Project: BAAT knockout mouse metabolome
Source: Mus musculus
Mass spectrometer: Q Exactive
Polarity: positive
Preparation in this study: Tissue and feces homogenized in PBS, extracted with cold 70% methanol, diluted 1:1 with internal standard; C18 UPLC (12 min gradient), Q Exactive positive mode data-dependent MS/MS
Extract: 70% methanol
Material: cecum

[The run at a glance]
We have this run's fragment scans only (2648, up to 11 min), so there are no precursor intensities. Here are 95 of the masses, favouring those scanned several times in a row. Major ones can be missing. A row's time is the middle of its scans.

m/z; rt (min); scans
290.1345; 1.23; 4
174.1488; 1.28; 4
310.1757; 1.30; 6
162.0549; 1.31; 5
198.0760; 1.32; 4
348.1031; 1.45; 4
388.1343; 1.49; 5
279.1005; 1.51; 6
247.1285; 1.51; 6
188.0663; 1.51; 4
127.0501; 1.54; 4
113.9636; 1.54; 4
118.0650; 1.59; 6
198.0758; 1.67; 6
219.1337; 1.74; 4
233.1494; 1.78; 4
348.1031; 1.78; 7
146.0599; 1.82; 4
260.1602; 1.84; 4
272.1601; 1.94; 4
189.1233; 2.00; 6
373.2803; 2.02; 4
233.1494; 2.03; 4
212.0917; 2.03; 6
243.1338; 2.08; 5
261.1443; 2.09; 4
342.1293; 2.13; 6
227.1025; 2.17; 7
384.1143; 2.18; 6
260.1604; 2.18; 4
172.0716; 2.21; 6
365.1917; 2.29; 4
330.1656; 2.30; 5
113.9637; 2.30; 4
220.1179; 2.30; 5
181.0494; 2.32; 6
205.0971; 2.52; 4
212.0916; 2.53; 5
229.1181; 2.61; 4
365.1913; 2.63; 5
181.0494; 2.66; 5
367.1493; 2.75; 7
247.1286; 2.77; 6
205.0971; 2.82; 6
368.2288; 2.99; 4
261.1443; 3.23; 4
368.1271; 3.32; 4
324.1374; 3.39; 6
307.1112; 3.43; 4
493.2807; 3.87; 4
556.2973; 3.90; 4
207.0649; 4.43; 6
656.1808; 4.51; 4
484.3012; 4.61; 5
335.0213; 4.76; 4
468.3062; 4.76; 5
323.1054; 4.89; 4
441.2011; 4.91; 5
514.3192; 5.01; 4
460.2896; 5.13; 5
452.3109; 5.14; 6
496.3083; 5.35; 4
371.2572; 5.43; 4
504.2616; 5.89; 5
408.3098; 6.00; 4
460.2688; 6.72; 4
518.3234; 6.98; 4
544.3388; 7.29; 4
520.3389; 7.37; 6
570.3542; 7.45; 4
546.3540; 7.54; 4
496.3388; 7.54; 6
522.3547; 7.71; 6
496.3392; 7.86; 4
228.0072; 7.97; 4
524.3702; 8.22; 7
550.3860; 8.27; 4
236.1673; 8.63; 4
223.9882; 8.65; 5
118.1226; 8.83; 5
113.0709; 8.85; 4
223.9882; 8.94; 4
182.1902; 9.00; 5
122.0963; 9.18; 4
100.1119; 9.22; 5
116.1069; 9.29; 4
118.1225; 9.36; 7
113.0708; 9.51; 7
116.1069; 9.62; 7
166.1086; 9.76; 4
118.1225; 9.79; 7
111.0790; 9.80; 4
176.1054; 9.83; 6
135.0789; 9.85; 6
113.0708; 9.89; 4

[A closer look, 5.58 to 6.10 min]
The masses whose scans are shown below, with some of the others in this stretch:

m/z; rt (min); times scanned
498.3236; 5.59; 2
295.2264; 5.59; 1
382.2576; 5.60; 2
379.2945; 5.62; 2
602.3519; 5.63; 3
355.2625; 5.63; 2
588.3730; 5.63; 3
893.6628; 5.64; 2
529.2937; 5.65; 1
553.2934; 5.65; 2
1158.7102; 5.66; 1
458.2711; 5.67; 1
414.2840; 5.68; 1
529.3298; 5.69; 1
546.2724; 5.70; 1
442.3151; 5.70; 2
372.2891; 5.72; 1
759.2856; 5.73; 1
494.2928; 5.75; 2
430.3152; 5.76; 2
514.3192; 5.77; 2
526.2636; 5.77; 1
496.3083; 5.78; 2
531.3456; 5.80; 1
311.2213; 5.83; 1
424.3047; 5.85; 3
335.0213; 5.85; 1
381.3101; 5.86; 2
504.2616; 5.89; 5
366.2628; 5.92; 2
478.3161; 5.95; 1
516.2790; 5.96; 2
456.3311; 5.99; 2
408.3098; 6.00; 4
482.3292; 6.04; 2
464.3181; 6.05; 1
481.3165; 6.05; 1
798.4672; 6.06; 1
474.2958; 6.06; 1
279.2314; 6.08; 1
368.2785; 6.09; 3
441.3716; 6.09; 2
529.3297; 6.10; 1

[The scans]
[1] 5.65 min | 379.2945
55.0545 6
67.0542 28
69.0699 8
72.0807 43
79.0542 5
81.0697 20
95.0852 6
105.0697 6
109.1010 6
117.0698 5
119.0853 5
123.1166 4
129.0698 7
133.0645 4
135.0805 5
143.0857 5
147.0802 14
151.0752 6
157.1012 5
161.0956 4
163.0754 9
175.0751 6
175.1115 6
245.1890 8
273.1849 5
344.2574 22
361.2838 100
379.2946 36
Ion C22H39N2O3+, likely [M+H]+ of C22H38N2O3; structure open.

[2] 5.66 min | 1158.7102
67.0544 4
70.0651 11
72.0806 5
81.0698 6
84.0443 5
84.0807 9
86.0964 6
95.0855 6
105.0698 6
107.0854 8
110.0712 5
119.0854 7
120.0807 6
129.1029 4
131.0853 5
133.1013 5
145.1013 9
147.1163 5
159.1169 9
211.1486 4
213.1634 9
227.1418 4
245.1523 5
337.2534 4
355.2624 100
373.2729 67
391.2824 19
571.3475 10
[2M+NH4]+ of C30H50O10; a weak lead is CC(CCC(=O)O)C1CCC2C3C(O)CC4CC(OC5OC(CO)C(O)C(O)C5O)CCC4(C)C3CC(O)C12C or something close to it. Another ion of the same compound would help confirm this.

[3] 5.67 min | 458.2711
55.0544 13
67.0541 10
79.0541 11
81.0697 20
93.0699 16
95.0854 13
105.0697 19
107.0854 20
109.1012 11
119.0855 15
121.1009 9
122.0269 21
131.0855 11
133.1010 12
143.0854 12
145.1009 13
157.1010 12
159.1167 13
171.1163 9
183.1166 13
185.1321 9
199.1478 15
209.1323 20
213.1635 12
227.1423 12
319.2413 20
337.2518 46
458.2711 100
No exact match. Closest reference: Cys-UDCA, CC(CCC(=O)NC(CS)C(=O)O)C1CCC2C3C(O)CC4CC(O)CCC4(C)C3CCC12C ([M+H-2H2O]+ 460.2880), shifted by -2.0157 (-H2). Ion formula C27H40NO3S+. The scaffold is a hypothesis.

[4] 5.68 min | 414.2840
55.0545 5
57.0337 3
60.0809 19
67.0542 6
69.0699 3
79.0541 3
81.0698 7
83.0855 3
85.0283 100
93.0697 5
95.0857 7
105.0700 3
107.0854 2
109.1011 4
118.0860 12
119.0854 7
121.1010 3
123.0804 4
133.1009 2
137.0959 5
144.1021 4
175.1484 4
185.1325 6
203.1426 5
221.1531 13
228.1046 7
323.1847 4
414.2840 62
acylcarnitine; CAR 15:2;O2; C22H39NO6; [M+H]+. The places of the oxygens and of any double bond are not determined.

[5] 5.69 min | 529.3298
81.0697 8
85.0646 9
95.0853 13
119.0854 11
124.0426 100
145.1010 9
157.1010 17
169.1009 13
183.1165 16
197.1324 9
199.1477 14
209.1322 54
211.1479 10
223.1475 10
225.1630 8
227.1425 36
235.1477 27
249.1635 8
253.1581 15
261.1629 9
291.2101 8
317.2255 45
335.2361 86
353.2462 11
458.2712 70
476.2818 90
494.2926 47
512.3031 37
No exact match. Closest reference: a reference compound, CC(CCC(=O)NCCS(=O)(=O)O)C1CCC2C3C(O)CC4CC(=O)CCC4(C)C3CC(O)C12C ([M+NH4]+ 531.3098), shifted by -1.9793 (+CH2 -O). So [M+NH4]+ of C27H45NO6S. The formula is firmer than the structure.

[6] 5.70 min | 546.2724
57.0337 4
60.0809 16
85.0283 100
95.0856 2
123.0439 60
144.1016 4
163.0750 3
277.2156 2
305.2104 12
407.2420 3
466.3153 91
Ion C26H44NO9S+, likely [M+H]+ of C26H43NO9S; structure open.
Possible structures for C26H43NO9S [M+H]+ (probability): 0.22 C[N+](C)(C)CC(CC(=O)[O-])OC(=O)CCCCCCCCCCCCc1cc(O)cc(OS(=O)(=O)O)c1 (in silico); 0.78 other

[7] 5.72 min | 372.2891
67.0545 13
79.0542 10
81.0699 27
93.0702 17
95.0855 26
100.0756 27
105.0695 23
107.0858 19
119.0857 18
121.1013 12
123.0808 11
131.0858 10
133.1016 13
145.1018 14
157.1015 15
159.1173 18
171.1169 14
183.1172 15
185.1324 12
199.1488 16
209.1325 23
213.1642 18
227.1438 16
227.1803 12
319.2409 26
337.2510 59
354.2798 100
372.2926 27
Ion formula C24H38NO2+; adduct and structure open. Class: Steroids and steroid derivatives.

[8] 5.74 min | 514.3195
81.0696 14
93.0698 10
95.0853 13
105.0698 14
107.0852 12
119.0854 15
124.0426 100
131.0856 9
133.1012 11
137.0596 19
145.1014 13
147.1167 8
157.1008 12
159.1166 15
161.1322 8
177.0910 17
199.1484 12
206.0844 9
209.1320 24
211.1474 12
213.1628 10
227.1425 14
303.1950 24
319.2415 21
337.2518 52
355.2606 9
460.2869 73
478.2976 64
Ion C27H48NO6S+, likely [M+H]+ of C27H47NO6S; structure open. Class: Steroids and steroid derivatives.
Possible structures for C27H47NO6S [M+H]+ (probability): 0.45 CC(CCC(=O)NCCS(C)(=O)=O)C1CCC2C3C(O)CC4CC(O)CCC4(C)C3CC(O)C12C; 0.04 CC(CCC(=O)NCCS(C)(=O)=O)C1CCC2C3C(O)C(O)C4CC(O)CCC4(C)C3CCC12C (in silico); 0.51 other

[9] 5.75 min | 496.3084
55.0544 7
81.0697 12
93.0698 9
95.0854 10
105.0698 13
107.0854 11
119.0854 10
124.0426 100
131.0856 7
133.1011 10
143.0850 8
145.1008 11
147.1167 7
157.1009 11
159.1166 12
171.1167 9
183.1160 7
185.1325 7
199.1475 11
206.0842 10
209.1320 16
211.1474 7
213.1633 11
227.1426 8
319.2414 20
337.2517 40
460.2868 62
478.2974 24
Appears at about the same time as scan 8, and together they fit one molecule, C27H47NO6S, as [M+H]+ there and [M+H-H2O]+ here. So this ion is probably C27H46NO5S+.

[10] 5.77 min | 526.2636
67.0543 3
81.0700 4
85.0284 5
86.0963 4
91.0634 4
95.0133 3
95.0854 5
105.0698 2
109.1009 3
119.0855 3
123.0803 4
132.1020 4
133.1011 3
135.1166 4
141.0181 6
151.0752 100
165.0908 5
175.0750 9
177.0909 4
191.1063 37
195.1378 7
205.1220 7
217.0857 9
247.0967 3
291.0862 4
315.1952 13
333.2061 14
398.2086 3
Ion C26H40NO10+, likely [M+NH4]+ of C26H36O10; structure open.

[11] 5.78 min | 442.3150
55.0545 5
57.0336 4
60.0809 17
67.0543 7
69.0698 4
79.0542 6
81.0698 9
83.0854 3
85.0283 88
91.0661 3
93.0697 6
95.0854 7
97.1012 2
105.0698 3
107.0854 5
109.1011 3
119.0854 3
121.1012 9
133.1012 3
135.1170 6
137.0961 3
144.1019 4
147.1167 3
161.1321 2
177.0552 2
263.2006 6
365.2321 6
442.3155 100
Lipid: CAR 17:2;O2 (C24H43NO6, [M+H]+).

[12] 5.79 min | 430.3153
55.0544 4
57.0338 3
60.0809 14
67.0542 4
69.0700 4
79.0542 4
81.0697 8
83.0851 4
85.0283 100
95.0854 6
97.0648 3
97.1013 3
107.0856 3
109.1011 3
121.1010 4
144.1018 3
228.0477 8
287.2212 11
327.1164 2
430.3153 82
Level 3: CAR 16:1;O2 | C23H43NO6 | [M+H]+. Only the carbons, unsaturation and extra oxygens of the chain are known.

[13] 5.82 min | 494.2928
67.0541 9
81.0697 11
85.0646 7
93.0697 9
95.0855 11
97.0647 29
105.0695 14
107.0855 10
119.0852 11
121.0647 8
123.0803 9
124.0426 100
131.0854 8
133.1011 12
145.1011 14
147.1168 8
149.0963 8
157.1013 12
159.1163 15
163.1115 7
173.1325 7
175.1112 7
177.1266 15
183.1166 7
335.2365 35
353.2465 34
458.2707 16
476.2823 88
Comes out with scan 5, and together they fit one molecule, C27H45NO6S, as [M+NH4]+ there and [M+H-H2O]+ here. The ion is then C27H44NO5S+.

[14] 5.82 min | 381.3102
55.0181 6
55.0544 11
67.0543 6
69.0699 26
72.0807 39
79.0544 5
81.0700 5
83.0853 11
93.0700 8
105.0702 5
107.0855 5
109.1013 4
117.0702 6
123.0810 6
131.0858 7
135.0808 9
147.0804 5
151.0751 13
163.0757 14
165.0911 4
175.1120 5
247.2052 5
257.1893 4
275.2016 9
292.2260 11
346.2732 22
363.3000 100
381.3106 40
Best ion formula, uncertain: C22H41N2O3+.

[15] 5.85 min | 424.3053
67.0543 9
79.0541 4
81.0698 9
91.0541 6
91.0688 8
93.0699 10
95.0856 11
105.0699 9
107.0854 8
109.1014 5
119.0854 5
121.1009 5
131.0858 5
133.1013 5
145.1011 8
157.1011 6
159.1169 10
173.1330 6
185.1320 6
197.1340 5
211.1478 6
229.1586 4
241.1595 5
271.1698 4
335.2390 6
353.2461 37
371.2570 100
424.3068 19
Formula C24H38O5, ion [M+NH4]+. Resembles 3-Dehydrocholic acid (CC(CCC(=O)O)C1CCC2C3C(O)CC4CC(=O)CCC4(C)C3CC(O)C12C) but not peak for peak; possibly an isomer.

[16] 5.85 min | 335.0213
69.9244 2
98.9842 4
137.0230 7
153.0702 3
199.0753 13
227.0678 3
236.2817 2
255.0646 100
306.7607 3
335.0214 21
Ion C15H11O7S+, likely [M+H]+ of C15H10O7S; structure open. Class: Isoflavonoids.
Possible structures for C15H10O7S [M+H]+ (probability): 0.19 [3-(4-hydroxyphenyl)-4-oxochromen-7-yl] hydrogen sulfate, O=c1c(-c2ccc(O)cc2)coc2cc(OS(=O)(=O)O)ccc12; 0.12 Daidzein 4'-sulfate, O=c1c(-c2ccc(OS(=O)(=O)O)cc2)coc2cc(O)ccc12; 0.69 other

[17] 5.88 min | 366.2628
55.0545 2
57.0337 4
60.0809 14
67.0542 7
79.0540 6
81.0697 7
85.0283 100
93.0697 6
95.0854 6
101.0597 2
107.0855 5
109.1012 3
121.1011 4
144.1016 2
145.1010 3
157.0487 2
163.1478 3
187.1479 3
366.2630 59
Ion formula C21H36NO4+; adduct and structure open. Class: Fatty Acyls.

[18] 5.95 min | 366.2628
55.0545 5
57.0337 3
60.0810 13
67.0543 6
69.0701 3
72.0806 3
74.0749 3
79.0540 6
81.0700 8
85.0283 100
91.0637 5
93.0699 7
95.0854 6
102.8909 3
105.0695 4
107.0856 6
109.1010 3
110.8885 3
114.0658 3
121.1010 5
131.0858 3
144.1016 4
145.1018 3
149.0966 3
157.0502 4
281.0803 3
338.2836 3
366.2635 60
Tentatively the lipid CAR 14:3 (C21H35NO4, [M+H]+).

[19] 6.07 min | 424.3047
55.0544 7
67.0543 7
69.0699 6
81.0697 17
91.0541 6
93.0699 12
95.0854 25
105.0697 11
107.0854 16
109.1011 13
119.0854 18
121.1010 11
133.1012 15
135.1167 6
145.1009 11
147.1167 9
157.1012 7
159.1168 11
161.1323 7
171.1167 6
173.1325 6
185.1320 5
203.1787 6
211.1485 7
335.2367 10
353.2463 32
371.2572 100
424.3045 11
[M+NH4]+ of 3-Dehydrocholic acid (C24H38O5); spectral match. CC(CCC(=O)O)C1CCC2C3C(O)CC4CC(=O)CCC4(C)C3CC(O)C12C

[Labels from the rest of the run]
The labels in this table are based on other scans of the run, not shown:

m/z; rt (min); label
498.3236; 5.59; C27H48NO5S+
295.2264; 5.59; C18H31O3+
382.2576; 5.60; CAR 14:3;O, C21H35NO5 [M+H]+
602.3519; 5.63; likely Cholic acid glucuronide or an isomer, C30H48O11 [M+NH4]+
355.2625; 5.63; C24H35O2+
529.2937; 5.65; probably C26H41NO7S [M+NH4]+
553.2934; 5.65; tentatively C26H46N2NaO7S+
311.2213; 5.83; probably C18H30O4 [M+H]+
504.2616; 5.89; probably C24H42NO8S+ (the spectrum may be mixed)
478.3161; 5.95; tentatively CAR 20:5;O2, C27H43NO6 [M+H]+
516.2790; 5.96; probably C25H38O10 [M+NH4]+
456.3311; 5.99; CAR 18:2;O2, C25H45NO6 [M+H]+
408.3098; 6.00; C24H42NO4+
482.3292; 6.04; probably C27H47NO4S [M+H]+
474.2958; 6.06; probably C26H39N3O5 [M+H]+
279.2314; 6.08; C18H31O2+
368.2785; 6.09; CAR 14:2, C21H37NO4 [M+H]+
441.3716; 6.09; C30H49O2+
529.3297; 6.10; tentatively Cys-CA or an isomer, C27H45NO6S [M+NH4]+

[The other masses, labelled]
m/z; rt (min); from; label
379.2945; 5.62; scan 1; probably C22H38N2O3 [M+H]+
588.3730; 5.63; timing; probably [M+NH4]+ of the molecule that gives 1158.7102 (C30H50O10)
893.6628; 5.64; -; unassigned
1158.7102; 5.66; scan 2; tentatively CC(CCC(=O)O)C1CCC2C3C(O)CC4CC(OC5OC(CO)C(O)C(O)C5O)CCC4(C)C3CC(O)C12C or an isomer, C30H50O10 [2M+NH4]+
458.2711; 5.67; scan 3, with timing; probably [M+H-2H2O]+ of the molecule that gives 494.2928 (C27H43NO5S)
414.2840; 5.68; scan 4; CAR 15:2;O2, C22H39NO6 [M+H]+
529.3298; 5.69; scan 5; probably C27H45NO6S [M+NH4]+
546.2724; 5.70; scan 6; probably C26H43NO9S [M+H]+
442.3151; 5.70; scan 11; CAR 17:2;O2, C24H43NO6 [M+H]+
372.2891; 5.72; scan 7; C24H38NO2+
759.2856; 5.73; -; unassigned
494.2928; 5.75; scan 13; probably C27H43NO5S [M+H]+
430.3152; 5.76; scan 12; CAR 16:1;O2, C23H43NO6 [M+H]+
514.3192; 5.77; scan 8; probably C27H47NO6S [M+H]+
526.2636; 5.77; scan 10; probably C26H36O10 [M+NH4]+
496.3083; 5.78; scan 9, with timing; probably [M+H-H2O]+ of the molecule that gives 514.3192 (C27H47NO6S)
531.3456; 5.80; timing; probably [M+NH4]+ of the molecule that gives 514.3192 (C27H47NO6S)
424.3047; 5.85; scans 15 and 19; putatively 3-Dehydrocholic acid, C24H38O5 [M+NH4]+
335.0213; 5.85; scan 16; probably C15H10O7S [M+H]+
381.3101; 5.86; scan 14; tentatively C22H41N2O3+
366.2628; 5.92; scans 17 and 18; tentatively CAR 14:3, C21H35NO4 [M+H]+
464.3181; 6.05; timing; probably [M+H-H2O]+ of the molecule that gives 482.3292 (C27H47NO4S)
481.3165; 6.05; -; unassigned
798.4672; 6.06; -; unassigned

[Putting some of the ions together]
- At 5.66 min, 2 masses probably come from one molecule, tentatively CC(CCC(=O)O)C1CCC2C3C(O)CC4CC(OC5OC(CO)C(O)C(O)C5O)CCC4(C)C3CC(O)C12C or an isomer (C30H50O10): 1158.7102 [2M+NH4]+ and 588.3730 [M+NH4]+.
- At 5.75 min, 2 masses probably come from one molecule, C27H43NO5S: 494.2928 [M+H]+ and 458.2711 [M+H-2H2O]+.
- At 5.77 min, 3 masses probably come from one molecule, C27H47NO6S: 514.3192 [M+H]+, 531.3456 [M+NH4]+ and 496.3083 [M+H-H2O]+.
- At 6.04 min, 2 masses probably come from one molecule, C27H47NO4S: 482.3292 [M+H]+ and 464.3181 [M+H-H2O]+.